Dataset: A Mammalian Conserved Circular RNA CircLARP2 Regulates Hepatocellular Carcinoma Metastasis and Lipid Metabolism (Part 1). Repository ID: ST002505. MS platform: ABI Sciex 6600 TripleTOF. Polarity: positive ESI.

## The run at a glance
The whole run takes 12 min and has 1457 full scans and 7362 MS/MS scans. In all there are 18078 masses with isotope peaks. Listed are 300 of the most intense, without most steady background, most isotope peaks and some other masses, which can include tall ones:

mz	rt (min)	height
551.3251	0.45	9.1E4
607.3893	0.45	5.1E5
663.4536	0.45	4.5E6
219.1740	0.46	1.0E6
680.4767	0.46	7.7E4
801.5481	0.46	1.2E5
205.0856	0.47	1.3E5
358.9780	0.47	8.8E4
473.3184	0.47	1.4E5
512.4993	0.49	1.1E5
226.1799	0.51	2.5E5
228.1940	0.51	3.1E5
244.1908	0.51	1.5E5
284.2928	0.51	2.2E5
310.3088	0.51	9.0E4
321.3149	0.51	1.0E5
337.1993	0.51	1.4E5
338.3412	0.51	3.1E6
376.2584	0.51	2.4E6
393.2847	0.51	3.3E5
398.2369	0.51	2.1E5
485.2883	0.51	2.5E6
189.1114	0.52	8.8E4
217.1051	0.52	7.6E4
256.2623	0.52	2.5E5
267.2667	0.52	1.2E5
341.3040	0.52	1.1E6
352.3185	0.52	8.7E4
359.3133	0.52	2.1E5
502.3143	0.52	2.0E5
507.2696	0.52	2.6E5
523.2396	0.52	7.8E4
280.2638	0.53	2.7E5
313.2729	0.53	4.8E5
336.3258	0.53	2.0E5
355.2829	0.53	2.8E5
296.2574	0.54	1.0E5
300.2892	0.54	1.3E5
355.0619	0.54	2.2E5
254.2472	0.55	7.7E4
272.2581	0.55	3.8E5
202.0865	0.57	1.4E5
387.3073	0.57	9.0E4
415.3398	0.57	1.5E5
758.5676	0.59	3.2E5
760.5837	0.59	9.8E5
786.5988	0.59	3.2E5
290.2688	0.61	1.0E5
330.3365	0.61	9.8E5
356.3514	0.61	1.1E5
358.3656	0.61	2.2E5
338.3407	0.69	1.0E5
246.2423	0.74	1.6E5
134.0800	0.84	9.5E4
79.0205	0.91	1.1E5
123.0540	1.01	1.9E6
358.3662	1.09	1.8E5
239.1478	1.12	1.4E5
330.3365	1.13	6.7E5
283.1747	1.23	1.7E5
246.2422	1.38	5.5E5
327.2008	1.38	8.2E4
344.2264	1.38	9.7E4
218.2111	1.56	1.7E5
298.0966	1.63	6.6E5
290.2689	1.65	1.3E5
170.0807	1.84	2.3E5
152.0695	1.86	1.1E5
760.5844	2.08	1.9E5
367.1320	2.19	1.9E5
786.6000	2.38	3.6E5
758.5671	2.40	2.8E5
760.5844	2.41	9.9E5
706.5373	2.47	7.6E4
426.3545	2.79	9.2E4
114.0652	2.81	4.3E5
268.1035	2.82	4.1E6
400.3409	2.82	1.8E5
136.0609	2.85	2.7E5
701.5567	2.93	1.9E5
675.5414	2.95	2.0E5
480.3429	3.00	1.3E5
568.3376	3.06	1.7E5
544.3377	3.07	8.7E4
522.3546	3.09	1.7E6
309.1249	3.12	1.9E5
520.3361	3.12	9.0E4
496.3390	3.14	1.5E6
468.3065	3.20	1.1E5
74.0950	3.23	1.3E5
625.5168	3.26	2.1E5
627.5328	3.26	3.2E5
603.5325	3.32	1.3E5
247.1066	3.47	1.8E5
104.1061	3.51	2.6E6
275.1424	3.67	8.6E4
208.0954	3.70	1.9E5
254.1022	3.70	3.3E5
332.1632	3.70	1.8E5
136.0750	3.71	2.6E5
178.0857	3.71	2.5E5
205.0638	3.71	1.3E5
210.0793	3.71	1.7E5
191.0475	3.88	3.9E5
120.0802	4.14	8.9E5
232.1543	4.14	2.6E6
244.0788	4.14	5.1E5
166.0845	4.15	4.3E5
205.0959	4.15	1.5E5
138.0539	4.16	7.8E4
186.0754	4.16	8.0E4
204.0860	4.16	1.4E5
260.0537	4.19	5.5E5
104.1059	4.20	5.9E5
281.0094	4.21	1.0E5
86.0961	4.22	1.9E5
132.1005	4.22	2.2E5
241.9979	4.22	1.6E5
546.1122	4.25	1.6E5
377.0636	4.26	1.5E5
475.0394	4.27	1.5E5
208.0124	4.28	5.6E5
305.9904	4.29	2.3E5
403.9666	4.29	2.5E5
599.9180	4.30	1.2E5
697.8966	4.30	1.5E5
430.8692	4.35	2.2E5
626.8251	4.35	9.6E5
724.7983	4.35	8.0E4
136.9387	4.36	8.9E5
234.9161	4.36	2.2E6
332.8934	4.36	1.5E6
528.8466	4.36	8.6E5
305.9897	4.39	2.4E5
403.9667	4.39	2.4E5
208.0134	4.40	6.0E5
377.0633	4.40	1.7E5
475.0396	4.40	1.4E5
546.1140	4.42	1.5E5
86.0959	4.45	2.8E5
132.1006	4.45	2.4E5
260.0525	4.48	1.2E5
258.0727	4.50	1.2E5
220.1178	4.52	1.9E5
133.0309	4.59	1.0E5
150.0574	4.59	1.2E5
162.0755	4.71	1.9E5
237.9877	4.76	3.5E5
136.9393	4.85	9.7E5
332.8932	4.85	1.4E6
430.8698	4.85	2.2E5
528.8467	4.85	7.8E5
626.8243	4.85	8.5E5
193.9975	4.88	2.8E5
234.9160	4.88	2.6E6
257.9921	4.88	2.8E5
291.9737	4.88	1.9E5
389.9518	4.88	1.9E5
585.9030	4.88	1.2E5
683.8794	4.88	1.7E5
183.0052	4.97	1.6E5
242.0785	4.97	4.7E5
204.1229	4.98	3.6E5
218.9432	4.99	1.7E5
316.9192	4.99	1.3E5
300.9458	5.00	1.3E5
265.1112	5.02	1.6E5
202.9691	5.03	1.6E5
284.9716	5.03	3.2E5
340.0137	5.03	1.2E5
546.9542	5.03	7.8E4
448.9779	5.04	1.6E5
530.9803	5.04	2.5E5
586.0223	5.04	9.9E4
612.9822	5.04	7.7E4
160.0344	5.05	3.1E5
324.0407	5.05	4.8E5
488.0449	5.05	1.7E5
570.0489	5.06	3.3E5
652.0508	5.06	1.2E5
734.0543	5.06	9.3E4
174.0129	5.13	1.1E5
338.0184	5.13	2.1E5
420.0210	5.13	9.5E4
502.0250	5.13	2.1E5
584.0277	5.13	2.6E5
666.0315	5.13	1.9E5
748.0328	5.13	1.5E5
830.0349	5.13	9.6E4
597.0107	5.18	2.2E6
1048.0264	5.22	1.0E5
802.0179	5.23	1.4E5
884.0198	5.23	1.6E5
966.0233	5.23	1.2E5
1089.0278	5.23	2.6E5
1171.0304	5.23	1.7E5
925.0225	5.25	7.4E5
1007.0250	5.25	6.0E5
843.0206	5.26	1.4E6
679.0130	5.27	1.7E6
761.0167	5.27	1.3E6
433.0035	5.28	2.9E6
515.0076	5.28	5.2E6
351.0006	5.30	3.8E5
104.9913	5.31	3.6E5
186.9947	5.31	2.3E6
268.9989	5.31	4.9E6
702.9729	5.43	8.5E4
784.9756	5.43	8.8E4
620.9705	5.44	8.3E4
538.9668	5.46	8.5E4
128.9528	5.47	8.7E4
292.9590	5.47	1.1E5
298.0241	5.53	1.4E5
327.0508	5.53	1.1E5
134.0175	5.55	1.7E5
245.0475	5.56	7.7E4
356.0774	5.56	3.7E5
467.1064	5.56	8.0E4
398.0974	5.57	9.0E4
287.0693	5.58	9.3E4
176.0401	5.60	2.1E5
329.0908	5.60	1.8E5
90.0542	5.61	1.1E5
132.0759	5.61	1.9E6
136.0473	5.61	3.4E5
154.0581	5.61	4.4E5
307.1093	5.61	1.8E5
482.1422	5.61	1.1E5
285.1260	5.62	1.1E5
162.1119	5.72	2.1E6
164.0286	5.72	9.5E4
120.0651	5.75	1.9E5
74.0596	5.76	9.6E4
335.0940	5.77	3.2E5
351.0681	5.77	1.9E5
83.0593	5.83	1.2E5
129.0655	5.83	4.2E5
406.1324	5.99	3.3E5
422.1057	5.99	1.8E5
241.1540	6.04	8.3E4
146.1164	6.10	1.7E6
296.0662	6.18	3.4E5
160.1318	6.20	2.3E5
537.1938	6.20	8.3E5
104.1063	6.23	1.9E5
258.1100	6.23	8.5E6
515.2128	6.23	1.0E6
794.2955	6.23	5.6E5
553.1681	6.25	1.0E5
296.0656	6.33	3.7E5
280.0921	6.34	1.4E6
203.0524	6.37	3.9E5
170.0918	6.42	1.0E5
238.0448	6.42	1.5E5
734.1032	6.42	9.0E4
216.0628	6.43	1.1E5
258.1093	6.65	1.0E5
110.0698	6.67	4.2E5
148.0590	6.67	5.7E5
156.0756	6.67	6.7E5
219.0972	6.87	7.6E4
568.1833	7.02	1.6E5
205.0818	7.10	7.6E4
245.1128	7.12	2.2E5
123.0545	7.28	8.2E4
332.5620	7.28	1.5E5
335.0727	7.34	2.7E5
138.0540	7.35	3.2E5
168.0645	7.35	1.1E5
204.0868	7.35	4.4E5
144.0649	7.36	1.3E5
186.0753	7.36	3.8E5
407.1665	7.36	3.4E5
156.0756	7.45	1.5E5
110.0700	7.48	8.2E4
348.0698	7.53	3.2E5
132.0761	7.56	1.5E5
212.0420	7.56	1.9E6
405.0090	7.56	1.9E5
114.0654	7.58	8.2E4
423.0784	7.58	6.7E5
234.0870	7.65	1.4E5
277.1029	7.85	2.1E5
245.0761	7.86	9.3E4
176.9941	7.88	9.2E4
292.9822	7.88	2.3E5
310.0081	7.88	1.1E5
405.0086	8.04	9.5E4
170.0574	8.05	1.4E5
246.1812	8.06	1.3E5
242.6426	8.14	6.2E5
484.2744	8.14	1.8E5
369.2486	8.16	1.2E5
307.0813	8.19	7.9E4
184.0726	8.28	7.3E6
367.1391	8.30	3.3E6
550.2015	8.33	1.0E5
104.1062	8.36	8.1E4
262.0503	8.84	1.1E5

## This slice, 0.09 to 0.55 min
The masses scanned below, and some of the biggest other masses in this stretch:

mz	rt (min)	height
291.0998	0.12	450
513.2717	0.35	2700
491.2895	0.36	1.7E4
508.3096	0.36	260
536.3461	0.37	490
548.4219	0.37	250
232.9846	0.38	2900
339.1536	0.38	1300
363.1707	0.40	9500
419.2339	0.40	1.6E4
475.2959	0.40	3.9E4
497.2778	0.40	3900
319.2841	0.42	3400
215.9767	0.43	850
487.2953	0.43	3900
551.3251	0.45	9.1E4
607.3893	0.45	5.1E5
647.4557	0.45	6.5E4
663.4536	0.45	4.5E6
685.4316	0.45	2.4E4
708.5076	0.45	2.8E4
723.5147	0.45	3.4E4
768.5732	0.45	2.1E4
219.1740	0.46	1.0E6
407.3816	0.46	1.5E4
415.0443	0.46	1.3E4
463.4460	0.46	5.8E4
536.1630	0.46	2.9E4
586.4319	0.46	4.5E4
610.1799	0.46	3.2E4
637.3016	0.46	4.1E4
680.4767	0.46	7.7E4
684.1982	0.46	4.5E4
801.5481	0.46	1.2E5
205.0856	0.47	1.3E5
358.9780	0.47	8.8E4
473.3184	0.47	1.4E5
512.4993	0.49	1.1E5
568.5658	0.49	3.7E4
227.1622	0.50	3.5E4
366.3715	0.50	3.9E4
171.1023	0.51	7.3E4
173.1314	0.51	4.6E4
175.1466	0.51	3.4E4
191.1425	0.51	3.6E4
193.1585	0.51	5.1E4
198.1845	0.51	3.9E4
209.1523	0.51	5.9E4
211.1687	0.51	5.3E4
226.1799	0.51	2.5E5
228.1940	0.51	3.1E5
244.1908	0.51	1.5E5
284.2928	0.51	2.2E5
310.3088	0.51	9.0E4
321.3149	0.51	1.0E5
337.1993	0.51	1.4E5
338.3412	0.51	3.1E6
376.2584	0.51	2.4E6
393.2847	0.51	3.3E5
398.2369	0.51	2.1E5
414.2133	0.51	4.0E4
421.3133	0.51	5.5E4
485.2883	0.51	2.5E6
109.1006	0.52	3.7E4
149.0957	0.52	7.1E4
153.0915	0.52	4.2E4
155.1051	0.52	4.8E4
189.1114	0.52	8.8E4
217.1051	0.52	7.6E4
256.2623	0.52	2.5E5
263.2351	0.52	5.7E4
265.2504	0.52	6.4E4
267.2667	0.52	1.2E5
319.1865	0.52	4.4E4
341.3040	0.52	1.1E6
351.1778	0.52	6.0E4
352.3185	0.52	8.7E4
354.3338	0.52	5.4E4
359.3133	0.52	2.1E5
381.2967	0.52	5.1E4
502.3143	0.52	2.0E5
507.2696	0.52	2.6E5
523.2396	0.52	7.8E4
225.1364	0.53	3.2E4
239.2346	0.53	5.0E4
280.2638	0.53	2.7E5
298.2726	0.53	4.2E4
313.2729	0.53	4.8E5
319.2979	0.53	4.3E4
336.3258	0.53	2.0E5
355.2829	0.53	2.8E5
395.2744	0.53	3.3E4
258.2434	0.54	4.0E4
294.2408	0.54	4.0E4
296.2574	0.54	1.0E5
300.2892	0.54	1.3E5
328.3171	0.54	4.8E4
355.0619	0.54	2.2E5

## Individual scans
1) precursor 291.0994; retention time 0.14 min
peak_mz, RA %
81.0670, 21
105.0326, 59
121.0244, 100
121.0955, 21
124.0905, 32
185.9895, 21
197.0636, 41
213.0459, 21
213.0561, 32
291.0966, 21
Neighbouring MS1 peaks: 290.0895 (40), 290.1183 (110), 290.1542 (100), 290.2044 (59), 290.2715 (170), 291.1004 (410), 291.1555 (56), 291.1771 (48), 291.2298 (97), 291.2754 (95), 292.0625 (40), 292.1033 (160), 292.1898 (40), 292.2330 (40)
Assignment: Low-mass fragments fit 121.0955 C4H13N2O2+. No confident formula. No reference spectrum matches. The spectrum may be mixed.

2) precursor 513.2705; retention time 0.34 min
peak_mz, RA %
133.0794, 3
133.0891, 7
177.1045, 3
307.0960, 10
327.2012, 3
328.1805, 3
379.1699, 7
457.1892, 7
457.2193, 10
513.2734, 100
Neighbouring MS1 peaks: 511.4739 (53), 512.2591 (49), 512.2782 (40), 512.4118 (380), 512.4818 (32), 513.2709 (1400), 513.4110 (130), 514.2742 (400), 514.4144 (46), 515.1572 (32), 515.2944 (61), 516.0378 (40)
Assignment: The ion is C28H43NaO5P+. Another ion of the same compound would help confirm this.

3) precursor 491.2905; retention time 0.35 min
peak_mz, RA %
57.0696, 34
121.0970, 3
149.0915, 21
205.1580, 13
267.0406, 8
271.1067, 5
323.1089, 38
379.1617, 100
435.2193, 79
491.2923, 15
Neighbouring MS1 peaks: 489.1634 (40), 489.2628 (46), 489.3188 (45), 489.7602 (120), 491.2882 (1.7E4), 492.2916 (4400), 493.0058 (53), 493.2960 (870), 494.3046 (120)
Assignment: Ion formula probably C28H44O5P+. Much of the strong signal is not assigned to this ion.

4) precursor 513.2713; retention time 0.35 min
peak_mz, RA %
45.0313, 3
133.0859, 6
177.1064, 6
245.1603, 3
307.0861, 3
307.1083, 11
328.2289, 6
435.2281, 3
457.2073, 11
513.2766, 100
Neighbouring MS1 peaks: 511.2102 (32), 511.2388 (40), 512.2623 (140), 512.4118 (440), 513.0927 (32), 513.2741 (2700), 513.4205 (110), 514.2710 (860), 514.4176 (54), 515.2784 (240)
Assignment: Likely formula C28H43O5P ([M+Na]+, ion C28H43NaO5P+). Another ion of the same compound would help confirm this. Estimated probability 0.91.
Annotated peaks: m/z 513.2766 precursor; m/z 457.2073 C24H35NaO5P+ loss of C4H8

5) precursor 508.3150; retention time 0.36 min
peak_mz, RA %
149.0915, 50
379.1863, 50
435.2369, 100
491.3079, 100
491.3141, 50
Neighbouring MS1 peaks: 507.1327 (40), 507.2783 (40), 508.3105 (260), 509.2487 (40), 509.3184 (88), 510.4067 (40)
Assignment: The ion is C28H47NO5P+. Another ion of the same compound would help confirm this. Much of the strong signal is not assigned to this ion.

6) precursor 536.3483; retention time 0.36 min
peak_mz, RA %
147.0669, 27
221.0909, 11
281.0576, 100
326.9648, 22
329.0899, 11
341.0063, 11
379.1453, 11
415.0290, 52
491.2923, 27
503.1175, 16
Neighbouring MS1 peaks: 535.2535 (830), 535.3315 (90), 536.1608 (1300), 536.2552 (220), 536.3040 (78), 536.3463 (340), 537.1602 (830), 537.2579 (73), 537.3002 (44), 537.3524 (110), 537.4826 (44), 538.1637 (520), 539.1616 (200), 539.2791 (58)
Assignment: No confident formula. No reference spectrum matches. The spectrum may be mixed.

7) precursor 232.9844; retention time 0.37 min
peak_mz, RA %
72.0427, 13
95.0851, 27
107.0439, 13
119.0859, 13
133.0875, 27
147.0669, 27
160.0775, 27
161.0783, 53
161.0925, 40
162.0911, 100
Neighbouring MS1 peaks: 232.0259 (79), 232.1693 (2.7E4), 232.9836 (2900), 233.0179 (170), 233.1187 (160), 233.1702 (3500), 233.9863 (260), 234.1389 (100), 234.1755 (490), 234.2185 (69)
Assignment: No confident formula. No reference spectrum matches. The spectrum may be mixed.

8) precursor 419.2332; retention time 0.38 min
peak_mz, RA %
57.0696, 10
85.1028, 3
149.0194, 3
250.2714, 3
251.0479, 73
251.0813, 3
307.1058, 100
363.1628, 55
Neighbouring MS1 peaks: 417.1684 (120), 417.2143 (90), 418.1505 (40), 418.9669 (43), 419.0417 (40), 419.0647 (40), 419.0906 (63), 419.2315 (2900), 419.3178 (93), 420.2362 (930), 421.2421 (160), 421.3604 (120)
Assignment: Ion formula probably C24H36O4P+. May be an in-source fragment. Much of the strong signal is not assigned to this ion.

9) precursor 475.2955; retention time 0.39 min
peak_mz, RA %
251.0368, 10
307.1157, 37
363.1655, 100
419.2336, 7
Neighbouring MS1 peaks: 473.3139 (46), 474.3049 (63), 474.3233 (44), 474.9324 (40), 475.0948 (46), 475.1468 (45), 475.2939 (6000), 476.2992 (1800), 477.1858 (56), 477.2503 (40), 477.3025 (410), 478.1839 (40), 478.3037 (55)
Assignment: The ion is C28H44O4P+. A better scan would help confirm this. Much of the strong signal is not assigned to this ion.

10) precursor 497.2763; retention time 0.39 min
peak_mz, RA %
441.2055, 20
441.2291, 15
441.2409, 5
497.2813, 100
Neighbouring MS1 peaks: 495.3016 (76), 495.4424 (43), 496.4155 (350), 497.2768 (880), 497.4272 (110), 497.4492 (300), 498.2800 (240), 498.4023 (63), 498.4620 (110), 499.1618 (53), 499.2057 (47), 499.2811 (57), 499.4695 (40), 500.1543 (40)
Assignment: The ion is C28H43NaO4P+. Another ion of the same compound would help confirm this.

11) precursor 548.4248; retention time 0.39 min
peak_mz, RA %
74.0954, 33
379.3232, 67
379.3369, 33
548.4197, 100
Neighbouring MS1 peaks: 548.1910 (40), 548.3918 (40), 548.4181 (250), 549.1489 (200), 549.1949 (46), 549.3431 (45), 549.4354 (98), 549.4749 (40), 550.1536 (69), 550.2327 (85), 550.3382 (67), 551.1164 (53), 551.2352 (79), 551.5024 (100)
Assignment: Ion formula probably C35H59NNaS+. Estimated probability 0.52.
Annotated peaks: m/z 548.4197 precursor; m/z 74.0954 C4H12N+

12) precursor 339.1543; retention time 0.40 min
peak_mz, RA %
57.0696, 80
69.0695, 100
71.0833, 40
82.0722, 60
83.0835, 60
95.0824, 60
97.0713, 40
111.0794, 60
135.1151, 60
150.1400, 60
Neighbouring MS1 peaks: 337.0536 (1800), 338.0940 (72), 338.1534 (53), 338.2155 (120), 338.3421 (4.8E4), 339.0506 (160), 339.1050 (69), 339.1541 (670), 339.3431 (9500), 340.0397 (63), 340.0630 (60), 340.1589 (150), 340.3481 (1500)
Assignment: Low-mass fragments fit 69.0695 C5H9+, 57.0696 C4H9+. No confident formula. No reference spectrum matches. The spectrum may be mixed.

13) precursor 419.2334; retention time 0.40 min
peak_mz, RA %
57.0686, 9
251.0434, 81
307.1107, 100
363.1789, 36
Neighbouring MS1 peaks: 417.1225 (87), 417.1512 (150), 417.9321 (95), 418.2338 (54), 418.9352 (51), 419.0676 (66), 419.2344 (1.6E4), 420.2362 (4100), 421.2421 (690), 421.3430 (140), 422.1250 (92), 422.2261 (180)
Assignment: Ion formula probably C24H36O4P+. May be an in-source fragment. Much of the strong signal is not assigned to this ion.

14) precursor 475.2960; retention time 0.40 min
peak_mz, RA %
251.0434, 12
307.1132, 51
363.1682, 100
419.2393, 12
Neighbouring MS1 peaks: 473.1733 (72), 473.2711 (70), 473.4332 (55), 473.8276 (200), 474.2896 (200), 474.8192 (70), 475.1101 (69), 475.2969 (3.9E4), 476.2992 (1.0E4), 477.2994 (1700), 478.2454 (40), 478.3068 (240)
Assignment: Likely formula C28H43O4P ([M+H]+, ion C28H44O4P+). A better scan would help confirm this. Estimated probability 0.89.
Annotated peaks: m/z 363.1682 C20H28O4P+
Possible structures for C28H43O4P [M+H]+ (probability): bis(2,4-ditert-butylphenyl) hydrogen phosphate, CC(C)(C)c1ccc(OP(=O)(O)Oc2ccc(C(C)(C)C)cc2C(C)(C)C)c(C(C)(C)C)c1 (21%); CC(C)(C)CC(C)(C)c1ccc(OP(=O)(O)Oc2ccc(C(C)(C)CC(C)(C)C)cc2)cc1 (13%); bis(4-tert-butylphenyl) 2-ethylhexyl phosphate, CCCCC(CC)COP(=O)(Oc1ccc(C(C)(C)C)cc1)Oc1ccc(C(C)(C)C)cc1 (3%); other (63%)

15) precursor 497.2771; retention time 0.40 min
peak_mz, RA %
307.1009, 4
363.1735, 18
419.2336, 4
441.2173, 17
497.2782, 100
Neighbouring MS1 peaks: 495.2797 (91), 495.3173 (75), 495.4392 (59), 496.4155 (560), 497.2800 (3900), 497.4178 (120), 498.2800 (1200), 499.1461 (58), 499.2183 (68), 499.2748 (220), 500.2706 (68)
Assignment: Appears at about the same time as scan 14, and together they fit one molecule, C28H43O4P, as [M+H]+ there and [M+Na]+ here. So this ion is probably C28H43NaO4P+.
Annotated peaks: m/z 497.2782 precursor; m/z 441.2173 C24H35NaO4P+ loss of C4H8; m/z 363.1735 C20H28O4P+

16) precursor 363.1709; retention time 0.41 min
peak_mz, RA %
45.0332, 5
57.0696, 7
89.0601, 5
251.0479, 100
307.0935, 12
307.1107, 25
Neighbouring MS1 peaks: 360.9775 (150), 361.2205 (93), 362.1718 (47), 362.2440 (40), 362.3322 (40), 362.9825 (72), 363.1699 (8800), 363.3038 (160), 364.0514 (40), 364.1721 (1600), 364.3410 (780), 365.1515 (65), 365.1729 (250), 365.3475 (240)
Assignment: Comes out with scan 14, which has this ion among its fragments, so it may be a piece formed before the scan. Going by this scan only: Likely formula C20H27O4P ([M+H]+, ion C20H28O4P+). Estimated probability 0.94. Likely class: Organic phosphoric acids and derivatives.
Annotated peaks: m/z 307.1107 C16H20O4P+ loss of C4H8; m/z 251.0479 C12H12O4P+; m/z 57.0696 C4H9+; m/z 45.0332 C2H5O+
Possible structures for C20H27O4P [M+H]+ (probability): bis(4-tert-butylphenyl) hydrogen phosphate, CC(C)(C)c1ccc(OP(=O)(O)Oc2ccc(C(C)(C)C)cc2)cc1 (46%); bis(2-tert-butylphenyl) hydrogen phosphate, CC(C)(C)c1ccccc1OP(=O)(O)Oc1ccccc1C(C)(C)C (5%); other (49%)

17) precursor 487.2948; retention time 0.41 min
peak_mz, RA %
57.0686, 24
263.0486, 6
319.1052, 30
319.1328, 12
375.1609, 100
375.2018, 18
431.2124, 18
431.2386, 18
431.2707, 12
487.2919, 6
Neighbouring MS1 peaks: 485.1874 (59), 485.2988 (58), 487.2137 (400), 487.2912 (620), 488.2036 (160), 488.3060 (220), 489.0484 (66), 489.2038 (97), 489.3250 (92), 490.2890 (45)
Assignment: Ion formula probably C29H41O6+. The selected precursor is its M+2 isotope peak. The spectrum may be mixed.

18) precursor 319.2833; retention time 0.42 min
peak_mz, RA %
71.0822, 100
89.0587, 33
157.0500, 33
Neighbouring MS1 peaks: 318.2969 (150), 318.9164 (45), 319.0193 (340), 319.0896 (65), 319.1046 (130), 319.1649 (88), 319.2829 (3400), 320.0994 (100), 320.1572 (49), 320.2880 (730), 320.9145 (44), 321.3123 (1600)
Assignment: The ion is C18H39O4+. A better scan would help confirm this. Much of the strong signal is not assigned to this ion.

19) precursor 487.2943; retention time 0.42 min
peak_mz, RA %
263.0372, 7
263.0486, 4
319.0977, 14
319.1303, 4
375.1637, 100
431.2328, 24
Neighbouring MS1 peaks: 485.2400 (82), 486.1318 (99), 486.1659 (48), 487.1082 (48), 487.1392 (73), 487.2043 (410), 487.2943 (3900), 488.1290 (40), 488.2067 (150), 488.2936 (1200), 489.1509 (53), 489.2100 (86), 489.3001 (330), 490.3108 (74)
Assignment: The ion is C29H44O4P+. A better scan would help confirm this. Much of the strong signal is not assigned to this ion.

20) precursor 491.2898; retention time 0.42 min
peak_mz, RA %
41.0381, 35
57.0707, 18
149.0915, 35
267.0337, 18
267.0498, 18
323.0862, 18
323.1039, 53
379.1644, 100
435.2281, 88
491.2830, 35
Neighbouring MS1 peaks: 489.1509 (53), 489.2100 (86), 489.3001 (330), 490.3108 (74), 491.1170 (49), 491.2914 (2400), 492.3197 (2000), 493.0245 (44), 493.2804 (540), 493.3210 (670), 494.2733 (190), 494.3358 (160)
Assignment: Comes out with scan 4, and the two masses fit one molecule, C28H43O5P, as [M+Na]+ there and [M+H]+ here. The ion is then C28H44O5P+.
Annotated peaks: m/z 435.2281 C24H36O5P+ loss of C4H8; m/z 379.1644 C20H28O5P+; m/z 323.1039 C16H20O5P+; m/z 57.0707 C4H9+; m/z 41.0381 C3H5+

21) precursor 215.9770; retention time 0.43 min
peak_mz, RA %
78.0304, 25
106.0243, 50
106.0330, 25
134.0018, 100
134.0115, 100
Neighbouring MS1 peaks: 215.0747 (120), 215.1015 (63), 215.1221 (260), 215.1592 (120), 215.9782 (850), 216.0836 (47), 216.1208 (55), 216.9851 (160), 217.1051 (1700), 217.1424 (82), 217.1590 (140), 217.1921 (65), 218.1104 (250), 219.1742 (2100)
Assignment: The ion is C7H6NO3S2+. A better scan would help confirm this. Much of the strong signal is not assigned to this ion.

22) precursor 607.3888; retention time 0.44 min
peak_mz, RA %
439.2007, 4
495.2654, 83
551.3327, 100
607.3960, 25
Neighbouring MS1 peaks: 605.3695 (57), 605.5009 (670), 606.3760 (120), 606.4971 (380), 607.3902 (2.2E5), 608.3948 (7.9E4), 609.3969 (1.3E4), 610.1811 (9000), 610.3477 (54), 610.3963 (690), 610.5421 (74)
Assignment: Ion formula probably C38H56O4P+. Estimated probability 0.70.
Annotated peaks: m/z 607.3960 precursor; m/z 551.3327 C34H48O4P+ loss of C4H8; m/z 495.2654 C30H40O4P+; m/z 439.2007 C26H32O4P+
Possible structures for C38H55O4P [M+H]+ (probability): CC(C)(C)c1ccc(OP(=O)(Oc2ccc(C(C)(C)C)cc2C(C)(C)C)Oc2ccc(C(C)(C)C)cc2C(C)(C)C)cc1 (in silico) (14%); other (86%)

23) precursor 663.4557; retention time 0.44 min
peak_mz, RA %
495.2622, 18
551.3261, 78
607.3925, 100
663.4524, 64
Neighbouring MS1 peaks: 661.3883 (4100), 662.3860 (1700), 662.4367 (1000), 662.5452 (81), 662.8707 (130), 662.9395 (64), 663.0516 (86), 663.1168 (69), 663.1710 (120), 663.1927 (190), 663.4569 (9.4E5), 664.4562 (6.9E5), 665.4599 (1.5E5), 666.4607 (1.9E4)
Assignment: [M+H]+ of C42H63O4P, probably Tris(2,4-di-tert-butylphenyl)phosphate, CC(C)(C)c1ccc(OP(=O)(Oc2ccc(C(C)(C)C)cc2C(C)(C)C)Oc2ccc(C(C)(C)C)cc2C(C)(C)C)c(C(C)(C)C)c1. Estimated probability 0.78. Likely class: Organic phosphoric acids and derivatives.
Annotated peaks: m/z 663.4524 precursor; m/z 607.3925 C38H56O4P+ loss of C4H8; m/z 551.3261 C34H48O4P+; m/z 495.2622 C30H40O4P+
Possible structures for C42H63O4P [M+H]+ (probability): Tris(2,4-di-tert-butylphenyl)phosphate, CC(C)(C)c1ccc(OP(=O)(Oc2ccc(C(C)(C)C)cc2C(C)(C)C)Oc2ccc(C(C)(C)C)cc2C(C)(C)C)c(C(C)(C)C)c1 (78%); other (22%)

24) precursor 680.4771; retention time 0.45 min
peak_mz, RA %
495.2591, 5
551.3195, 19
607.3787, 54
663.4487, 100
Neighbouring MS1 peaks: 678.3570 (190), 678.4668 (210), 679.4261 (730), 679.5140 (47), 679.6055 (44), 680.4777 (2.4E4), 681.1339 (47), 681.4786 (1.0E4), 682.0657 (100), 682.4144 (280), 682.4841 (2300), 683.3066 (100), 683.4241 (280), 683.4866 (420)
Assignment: Appears at about the same time as scan 23, and together they fit one molecule, C42H63O4P, as [M+H]+ there and [M+NH4]+ here. Tentatively Tris(2,4-di-tert-butylphenyl)phosphate, CC(C)(C)c1ccc(OP(=O)(Oc2ccc(C(C)(C)C)cc2C(C)(C)C)Oc2ccc(C(C)(C)C)cc2C(C)(C)C)c(C(C)(C)C)c1 (C42H63O4P, [M+NH4]+). Estimated probability 0.67. Likely class: Organic phosphoric acids and derivatives.
Annotated peaks: m/z 663.4487 C42H64O4P+ loss of NH3
Possible structures for C42H63O4P [M+NH4]+ (probability): Tris(2,4-di-tert-butylphenyl)phosphate, CC(C)(C)c1ccc(OP(=O)(Oc2ccc(C(C)(C)C)cc2C(C)(C)C)Oc2ccc(C(C)(C)C)cc2C(C)(C)C)c(C(C)(C)C)c1 (67%); tris(3,5-ditert-butylphenyl) phosphate, CC(C)(C)c1cc(OP(=O)(Oc2cc(C(C)(C)C)cc(C(C)(C)C)c2)Oc2cc(C(C)(C)C)cc(C(C)(C)C)c2)cc(C(C)(C)C)c1 (4%); other (29%)

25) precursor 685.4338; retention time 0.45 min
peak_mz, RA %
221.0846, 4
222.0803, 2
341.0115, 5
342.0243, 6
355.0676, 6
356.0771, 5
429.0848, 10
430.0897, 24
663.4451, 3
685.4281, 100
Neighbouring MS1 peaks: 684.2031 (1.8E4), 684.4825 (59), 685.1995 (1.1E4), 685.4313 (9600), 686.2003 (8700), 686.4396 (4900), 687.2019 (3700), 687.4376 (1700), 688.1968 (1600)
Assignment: Appears at about the same time as scan 23, and together they fit one molecule, C42H63O4P, as [M+H]+ there and [M+Na]+ here. Going by this scan only: Likely siloxane background ion. Estimated probability 0.95. The spectrum may be mixed.

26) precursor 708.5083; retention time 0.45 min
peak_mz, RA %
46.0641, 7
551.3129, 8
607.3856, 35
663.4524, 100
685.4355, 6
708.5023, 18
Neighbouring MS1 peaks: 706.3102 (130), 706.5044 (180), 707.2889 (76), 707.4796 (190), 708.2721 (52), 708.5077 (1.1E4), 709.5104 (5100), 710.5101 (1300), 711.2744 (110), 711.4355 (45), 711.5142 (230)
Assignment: Precursor loses C2H7N to 663.4524. Low-mass fragments fit 46.0641 C2H8N+. Candidate ion formulas, none certain: C40H70NO9+ 0.08. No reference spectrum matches.

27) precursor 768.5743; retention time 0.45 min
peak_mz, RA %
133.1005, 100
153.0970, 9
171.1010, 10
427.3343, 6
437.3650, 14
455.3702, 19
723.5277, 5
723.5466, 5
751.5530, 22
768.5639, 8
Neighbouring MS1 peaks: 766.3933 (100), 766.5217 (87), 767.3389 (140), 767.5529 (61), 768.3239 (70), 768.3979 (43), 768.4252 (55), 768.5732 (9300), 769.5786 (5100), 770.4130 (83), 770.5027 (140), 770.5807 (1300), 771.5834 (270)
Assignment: Ion formula probably C44H81NO7P+. The selected precursor is its M+2 isotope peak. Estimated probability 0.57.

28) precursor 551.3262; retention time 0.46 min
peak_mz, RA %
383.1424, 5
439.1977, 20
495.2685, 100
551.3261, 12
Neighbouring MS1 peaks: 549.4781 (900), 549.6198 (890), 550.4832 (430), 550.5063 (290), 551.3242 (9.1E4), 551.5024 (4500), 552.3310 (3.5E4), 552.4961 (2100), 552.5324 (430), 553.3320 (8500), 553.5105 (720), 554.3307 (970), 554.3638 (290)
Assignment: Elutes with scan 23, which has this ion among its fragments, so it may be a piece broken off in the ion source. From this scan alone: Likely formula C34H47O4P ([M+H]+, ion C34H48O4P+). Estimated probability 0.75.
Annotated peaks: m/z 551.3261 precursor; m/z 495.2685 C30H40O4P+ loss of C4H8; m/z 383.1424 C22H24O4P+
Possible structures for C34H47O4P [M+H]+ (probability): bis(2,4-ditert-butylphenyl) phenyl phosphate, CC(C)(C)c1ccc(OP(=O)(Oc2ccccc2)Oc2ccc(C(C)(C)C)cc2C(C)(C)C)c(C(C)(C)C)c1 (28%); CC(C)(C)c1ccc(OP(=O)(Oc2ccc(C(C)(C)C)cc2)Oc2ccc(C(C)(C)C)cc2C(C)(C)C)cc1 (in silico) (3%); other (69%)

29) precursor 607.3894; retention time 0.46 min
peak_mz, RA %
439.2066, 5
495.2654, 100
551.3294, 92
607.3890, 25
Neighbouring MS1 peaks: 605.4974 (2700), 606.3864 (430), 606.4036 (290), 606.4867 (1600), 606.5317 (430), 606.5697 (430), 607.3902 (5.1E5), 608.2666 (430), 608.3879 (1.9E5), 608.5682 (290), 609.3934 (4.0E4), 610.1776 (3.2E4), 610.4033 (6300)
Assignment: Elutes with scan 23, which has this ion among its fragments, so it may be a piece broken off in the ion source. Going by this scan only: Likely formula C38H55O4P ([M+H]+, ion C38H56O4P+). Estimated probability 0.87.
Annotated peaks: m/z 607.3890 precursor; m/z 551.3294 C34H48O4P+ loss of C4H8; m/z 495.2654 C30H40O4P+; m/z 439.2066 C26H32O4P+
Possible structures for C38H55O4P [M+H]+ (probability): CC(C)(C)c1ccc(OP(=O)(Oc2ccc(C(C)(C)C)cc2C(C)(C)C)Oc2ccc(C(C)(C)C)cc2C(C)(C)C)cc1 (in silico) (17%); (2-tert-butylphenyl) bis(2,4-ditert-butylphenyl) phosphate, CC(C)(C)c1ccc(OP(=O)(Oc2ccccc2C(C)(C)C)Oc2ccc(C(C)(C)C)cc2C(C)(C)C)c(C(C)(C)C)c1 (3%); other (80%)

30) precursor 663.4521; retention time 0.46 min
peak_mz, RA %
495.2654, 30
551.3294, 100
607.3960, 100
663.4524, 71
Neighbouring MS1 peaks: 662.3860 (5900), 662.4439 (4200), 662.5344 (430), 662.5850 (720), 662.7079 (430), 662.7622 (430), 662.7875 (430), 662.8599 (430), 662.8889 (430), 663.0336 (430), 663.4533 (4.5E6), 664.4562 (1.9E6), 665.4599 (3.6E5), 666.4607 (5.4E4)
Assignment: [M+H]+ of C42H63O4P, probably Tris(2,4-di-tert-butylphenyl)phosphate, CC(C)(C)c1ccc(OP(=O)(Oc2ccc(C(C)(C)C)cc2C(C)(C)C)Oc2ccc(C(C)(C)C)cc2C(C)(C)C)c(C(C)(C)C)c1. Estimated probability 0.78.
Annotated peaks: m/z 663.4524 precursor; m/z 607.3960 C38H56O4P+ loss of C4H8; m/z 551.3294 C34H48O4P+; m/z 495.2654 C30H40O4P+
Possible structures for C42H63O4P [M+H]+ (probability): Tris(2,4-di-tert-butylphenyl)phosphate, CC(C)(C)c1ccc(OP(=O)(Oc2ccc(C(C)(C)C)cc2C(C)(C)C)Oc2ccc(C(C)(C)C)cc2C(C)(C)C)c(C(C)(C)C)c1 (78%); other (22%)

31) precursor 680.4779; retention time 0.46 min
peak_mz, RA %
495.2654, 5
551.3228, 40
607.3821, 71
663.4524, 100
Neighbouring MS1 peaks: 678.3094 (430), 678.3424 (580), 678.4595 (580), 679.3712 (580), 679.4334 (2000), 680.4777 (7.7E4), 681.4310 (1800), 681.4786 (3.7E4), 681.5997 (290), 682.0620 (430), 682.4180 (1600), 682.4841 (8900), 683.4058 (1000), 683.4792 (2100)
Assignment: Comes out with scan 23, and the two masses fit one molecule, C42H63O4P, as [M+H]+ there and [M+NH4]+ here. [M+NH4]+ of C42H63O4P, probably Tris(2,4-di-tert-butylphenyl)phosphate, CC(C)(C)c1ccc(OP(=O)(Oc2ccc(C(C)(C)C)cc2C(C)(C)C)Oc2ccc(C(C)(C)C)cc2C(C)(C)C)c(C(C)(C)C)c1. Estimated probability 0.73. Likely class: Organic phosphoric acids and derivatives.
Annotated peaks: m/z 663.4524 C42H64O4P+ loss of NH3; m/z 551.3228 C34H48O4P+; m/z 495.2654 C30H40O4P+
Possible structures for C42H63O4P [M+NH4]+ (probability): Tris(2,4-di-tert-butylphenyl)phosphate, CC(C)(C)c1ccc(OP(=O)(Oc2ccc(C(C)(C)C)cc2C(C)(C)C)Oc2ccc(C(C)(C)C)cc2C(C)(C)C)c(C(C)(C)C)c1 (73%); tris(3,5-ditert-butylphenyl) phosphate, CC(C)(C)c1cc(OP(=O)(Oc2cc(C(C)(C)C)cc(C(C)(C)C)c2)Oc2cc(C(C)(C)C)cc(C(C)(C)C)c2)cc(C(C)(C)C)c1 (4%); other (23%)

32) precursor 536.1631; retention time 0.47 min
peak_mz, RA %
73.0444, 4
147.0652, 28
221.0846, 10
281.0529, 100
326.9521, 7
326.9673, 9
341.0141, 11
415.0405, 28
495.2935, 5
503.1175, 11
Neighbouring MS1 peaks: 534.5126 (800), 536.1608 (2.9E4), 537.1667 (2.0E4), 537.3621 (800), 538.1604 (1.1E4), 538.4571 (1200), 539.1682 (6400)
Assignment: Likely siloxane background ion. Estimated probability 0.95.

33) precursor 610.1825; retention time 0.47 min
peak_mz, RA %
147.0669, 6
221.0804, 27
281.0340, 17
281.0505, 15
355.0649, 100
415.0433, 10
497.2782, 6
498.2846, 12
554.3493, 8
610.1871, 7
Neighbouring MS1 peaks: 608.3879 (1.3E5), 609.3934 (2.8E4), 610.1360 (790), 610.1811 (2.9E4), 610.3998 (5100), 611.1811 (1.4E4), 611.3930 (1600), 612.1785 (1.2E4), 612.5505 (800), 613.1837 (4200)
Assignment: Likely siloxane background ion. A better scan would help confirm this. Estimated probability 0.93.

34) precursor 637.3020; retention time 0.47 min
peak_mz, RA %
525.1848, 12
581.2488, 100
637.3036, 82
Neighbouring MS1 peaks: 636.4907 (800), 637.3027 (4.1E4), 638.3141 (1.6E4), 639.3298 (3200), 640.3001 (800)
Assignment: No confident formula. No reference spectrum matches.

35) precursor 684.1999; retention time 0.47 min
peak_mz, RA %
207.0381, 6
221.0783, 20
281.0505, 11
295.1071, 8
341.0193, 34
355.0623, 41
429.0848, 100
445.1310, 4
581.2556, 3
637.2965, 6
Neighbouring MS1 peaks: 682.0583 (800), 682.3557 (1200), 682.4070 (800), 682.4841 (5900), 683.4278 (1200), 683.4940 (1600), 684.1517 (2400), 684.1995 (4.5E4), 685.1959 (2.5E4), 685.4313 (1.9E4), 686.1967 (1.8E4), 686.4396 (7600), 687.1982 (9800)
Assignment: Likely siloxane background ion. Estimated probability 0.95.

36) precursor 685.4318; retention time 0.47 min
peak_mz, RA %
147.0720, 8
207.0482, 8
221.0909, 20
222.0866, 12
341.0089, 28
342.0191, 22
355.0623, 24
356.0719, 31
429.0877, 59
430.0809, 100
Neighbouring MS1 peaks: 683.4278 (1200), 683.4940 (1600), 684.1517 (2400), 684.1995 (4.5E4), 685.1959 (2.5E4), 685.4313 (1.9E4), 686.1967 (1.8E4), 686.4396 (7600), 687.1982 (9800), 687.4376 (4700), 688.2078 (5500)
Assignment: Comes out with scan 23, and the two masses fit one molecule, C42H63O4P, as [M+H]+ there and [M+Na]+ here. The ion is then C42H63NaO4P+.

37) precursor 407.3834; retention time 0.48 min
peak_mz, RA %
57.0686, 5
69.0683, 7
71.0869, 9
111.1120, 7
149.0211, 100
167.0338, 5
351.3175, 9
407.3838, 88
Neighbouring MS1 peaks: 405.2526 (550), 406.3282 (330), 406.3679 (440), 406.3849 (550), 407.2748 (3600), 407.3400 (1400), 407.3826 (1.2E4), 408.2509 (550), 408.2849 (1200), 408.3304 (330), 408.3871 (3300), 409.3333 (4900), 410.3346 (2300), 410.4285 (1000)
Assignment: Low-mass fragments fit 71.0869 C5H11+, 69.0683 C5H9+, 57.0686 C4H9+. No confident formula. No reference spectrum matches.

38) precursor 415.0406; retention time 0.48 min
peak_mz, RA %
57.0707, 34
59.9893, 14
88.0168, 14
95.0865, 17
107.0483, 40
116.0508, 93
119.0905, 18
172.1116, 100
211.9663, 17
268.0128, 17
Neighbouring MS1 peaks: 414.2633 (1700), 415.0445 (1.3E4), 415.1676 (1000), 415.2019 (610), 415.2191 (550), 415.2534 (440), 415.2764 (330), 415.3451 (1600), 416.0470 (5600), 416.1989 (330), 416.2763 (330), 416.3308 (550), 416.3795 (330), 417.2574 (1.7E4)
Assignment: Low-mass fragments fit 95.0865 C7H11+, 57.0707 C4H9+. No confident formula. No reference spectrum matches.

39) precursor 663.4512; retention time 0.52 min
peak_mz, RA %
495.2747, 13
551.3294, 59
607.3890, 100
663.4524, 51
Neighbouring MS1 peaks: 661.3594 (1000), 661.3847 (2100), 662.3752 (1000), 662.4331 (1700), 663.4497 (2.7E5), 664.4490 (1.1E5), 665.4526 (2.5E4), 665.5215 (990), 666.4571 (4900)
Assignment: Tentatively Tris(2,4-di-tert-butylphenyl)phosphate, CC(C)(C)c1ccc(OP(=O)(Oc2ccc(C(C)(C)C)cc2C(C)(C)C)Oc2ccc(C(C)(C)C)cc2C(C)(C)C)c(C(C)(C)C)c1 (C42H63O4P, [M+H]+). Estimated probability 0.67. Likely class: Organic phosphoric acids and derivatives.
Annotated peaks: m/z 663.4524 precursor; m/z 607.3890 C38H56O4P+ loss of C4H8; m/z 551.3294 C34H48O4P+
Possible structures for C42H63O4P [M+H]+ (probability): Tris(2,4-di-tert-butylphenyl)phosphate, CC(C)(C)c1ccc(OP(=O)(Oc2ccc(C(C)(C)C)cc2C(C)(C)C)Oc2ccc(C(C)(C)C)cc2C(C)(C)C)c(C(C)(C)C)c1 (67%); CC(C)(C)c1cc(OP(=O)(Oc2ccc(C(C)(C)C)cc2C(C)(C)C)Oc2ccc(C(C)(C)C)cc2C(C)(C)C)cc(C(C)(C)C)c1 (4%); other (29%)

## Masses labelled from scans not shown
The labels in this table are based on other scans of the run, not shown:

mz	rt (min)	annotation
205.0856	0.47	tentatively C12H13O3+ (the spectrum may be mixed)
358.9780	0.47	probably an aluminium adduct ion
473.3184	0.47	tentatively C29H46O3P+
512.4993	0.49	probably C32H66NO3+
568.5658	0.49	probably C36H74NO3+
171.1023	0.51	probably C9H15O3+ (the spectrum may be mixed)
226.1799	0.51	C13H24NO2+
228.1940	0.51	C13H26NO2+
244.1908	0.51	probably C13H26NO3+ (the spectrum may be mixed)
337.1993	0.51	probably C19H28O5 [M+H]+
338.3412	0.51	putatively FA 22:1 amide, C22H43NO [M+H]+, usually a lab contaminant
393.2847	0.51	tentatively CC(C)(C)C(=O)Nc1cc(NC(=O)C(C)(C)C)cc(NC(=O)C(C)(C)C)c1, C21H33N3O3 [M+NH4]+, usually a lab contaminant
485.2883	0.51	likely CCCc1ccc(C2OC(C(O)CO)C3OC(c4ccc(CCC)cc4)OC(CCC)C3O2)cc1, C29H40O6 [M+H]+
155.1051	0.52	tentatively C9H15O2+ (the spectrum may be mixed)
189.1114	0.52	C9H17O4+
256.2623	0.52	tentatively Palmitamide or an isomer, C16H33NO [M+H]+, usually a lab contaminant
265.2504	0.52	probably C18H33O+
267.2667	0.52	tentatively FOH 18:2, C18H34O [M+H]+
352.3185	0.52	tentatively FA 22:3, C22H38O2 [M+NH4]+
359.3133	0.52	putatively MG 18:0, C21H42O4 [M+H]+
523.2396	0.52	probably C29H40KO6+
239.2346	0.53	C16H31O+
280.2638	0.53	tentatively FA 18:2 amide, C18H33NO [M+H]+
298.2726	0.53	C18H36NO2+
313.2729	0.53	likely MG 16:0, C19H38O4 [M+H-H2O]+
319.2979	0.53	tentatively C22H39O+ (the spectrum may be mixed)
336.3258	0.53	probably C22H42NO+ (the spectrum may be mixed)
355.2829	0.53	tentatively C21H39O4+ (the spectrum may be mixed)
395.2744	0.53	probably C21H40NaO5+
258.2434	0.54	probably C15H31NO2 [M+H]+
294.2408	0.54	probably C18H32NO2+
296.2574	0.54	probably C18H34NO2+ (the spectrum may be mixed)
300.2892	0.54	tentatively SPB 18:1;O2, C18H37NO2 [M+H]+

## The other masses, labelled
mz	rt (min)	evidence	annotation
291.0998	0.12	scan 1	unlabelled
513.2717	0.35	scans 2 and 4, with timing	probably [M+Na]+ of the molecule that gives 491.2895 (C28H43O5P)
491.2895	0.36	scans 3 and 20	probably C28H43O5P [M+H]+
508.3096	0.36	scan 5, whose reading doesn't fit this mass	unlabelled
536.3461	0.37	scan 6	unlabelled
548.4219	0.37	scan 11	tentatively C35H59NNaS+
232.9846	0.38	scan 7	unlabelled
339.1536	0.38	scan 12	unlabelled
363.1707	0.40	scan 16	probably C20H27O4P [M+H]+
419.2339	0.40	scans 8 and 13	tentatively C24H36O4P+ (the spectrum may be mixed)
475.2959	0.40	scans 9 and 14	probably C28H43O4P [M+H]+
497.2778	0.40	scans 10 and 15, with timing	probably [M+Na]+ of the molecule that gives 475.2959 (C28H43O4P)
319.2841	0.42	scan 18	probably C18H39O4+ (the spectrum may be mixed)
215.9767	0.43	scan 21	probably C7H6NO3S2+ (the spectrum may be mixed)
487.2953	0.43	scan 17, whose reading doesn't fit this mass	unlabelled
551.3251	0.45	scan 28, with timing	C34H48O4P+, probably an in-source fragment of the molecule that gives 663.4536 (likely Tris(2,4-di-tert-butylphenyl)phosphate), usually a lab contaminant
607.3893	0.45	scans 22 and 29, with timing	C38H56O4P+, probably an in-source fragment of the molecule that gives 663.4536 (likely Tris(2,4-di-tert-butylphenyl)phosphate), usually a lab contaminant
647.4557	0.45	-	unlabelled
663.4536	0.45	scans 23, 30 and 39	likely Tris(2,4-di-tert-butylphenyl)phosphate, C42H63O4P [M+H]+, usually a lab contaminant
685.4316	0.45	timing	probably [M+Na]+ of the molecule that gives 663.4536 (likely Tris(2,4-di-tert-butylphenyl)phosphate), usually a lab contaminant
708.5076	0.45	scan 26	unlabelled
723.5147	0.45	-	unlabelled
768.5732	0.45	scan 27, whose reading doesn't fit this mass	unlabelled
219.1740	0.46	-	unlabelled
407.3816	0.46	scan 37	unlabelled
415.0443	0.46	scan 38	unlabelled
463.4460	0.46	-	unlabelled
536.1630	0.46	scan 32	probably a siloxane background ion
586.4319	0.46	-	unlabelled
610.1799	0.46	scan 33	probably a siloxane background ion
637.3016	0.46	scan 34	unlabelled
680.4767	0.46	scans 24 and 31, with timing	probably [M+NH4]+ of the molecule that gives 663.4536 (likely Tris(2,4-di-tert-butylphenyl)phosphate), usually a lab contaminant
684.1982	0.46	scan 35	probably a siloxane background ion
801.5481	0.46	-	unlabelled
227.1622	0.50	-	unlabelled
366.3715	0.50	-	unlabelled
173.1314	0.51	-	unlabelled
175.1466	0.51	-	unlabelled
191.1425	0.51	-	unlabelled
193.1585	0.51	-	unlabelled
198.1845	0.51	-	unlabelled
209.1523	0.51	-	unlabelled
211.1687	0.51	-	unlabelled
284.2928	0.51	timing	probably [M+NH4]+ of the molecule that gives 267.2667 (tentatively FOH 18:2)
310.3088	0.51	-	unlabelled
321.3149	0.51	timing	probably [M+H-NH3]+ of the molecule that gives 338.3412 (putatively FA 22:1 amide), usually a lab contaminant
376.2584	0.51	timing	probably [M+H]+ of the molecule that gives 393.2847 (C21H33N3O3), usually a lab contaminant
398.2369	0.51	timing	probably [M+Na]+ of the molecule that gives 393.2847 (C21H33N3O3), usually a lab contaminant
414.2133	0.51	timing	probably [M+K]+ of the molecule that gives 393.2847 (C21H33N3O3), usually a lab contaminant
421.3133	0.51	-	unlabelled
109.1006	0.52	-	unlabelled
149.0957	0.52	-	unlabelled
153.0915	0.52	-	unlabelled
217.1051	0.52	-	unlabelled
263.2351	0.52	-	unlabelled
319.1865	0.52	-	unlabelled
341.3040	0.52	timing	probably [M+H-H2O]+ of the molecule that gives 359.3133 (putatively MG 18:0)
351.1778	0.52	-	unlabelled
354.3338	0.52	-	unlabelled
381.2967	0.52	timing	probably [M+Na]+ of the molecule that gives 359.3133 (putatively MG 18:0)
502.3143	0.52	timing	probably [M+NH4]+ of the molecule that gives 485.2883 (C29H40O6)
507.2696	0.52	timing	probably [M+Na]+ of the molecule that gives 485.2883 (C29H40O6)
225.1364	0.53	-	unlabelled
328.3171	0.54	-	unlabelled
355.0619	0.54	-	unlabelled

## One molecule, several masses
- At 0.36 min, 2 masses probably come from one molecule, C28H43O5P: 491.2895 [M+H]+ and 513.2717 [M+Na]+.
- At 0.40 min, 2 masses probably come from one molecule, C28H43O4P: 475.2959 [M+H]+ and 497.2778 [M+Na]+.
- At 0.45 min, 5 masses probably come from one molecule, likely Tris(2,4-di-tert-butylphenyl)phosphate (C42H63O4P), usually a lab contaminant: 663.4536 [M+H]+, 685.4316 [M+Na]+, 680.4767 [M+NH4]+, 551.3251 fragment and 607.3893 fragment.
- At 0.51 min, 2 masses probably come from one molecule, putatively FA 22:1 amide (C22H43NO), usually a lab contaminant: 338.3412 [M+H]+ and 321.3149 [M+H-NH3]+.
- At 0.51 min, 3 masses probably come from one molecule, likely CCCc1ccc(C2OC(C(O)CO)C3OC(c4ccc(CCC)cc4)OC(CCC)C3O2)cc1 (C29H40O6): 485.2883 [M+H]+, 507.2696 [M+Na]+ and 502.3143 [M+NH4]+.
- At 0.51 min, 4 masses probably come from one molecule, tentatively CC(C)(C)C(=O)Nc1cc(NC(=O)C(C)(C)C)cc(NC(=O)C(C)(C)C)c1 (C21H33N3O3), usually a lab contaminant: 393.2847 [M+NH4]+, 376.2584 [M+H]+, 398.2369 [M+Na]+ and 414.2133 [M+K]+.
- At 0.52 min, 3 masses probably come from one molecule, putatively MG 18:0 (C21H42O4): 359.3133 [M+H]+, 381.2967 [M+Na]+ and 341.3040 [M+H-H2O]+.
- At 0.52 min, 2 masses probably come from one molecule, tentatively FOH 18:2 (C18H34O): 267.2667 [M+H]+ and 284.2928 [M+NH4]+.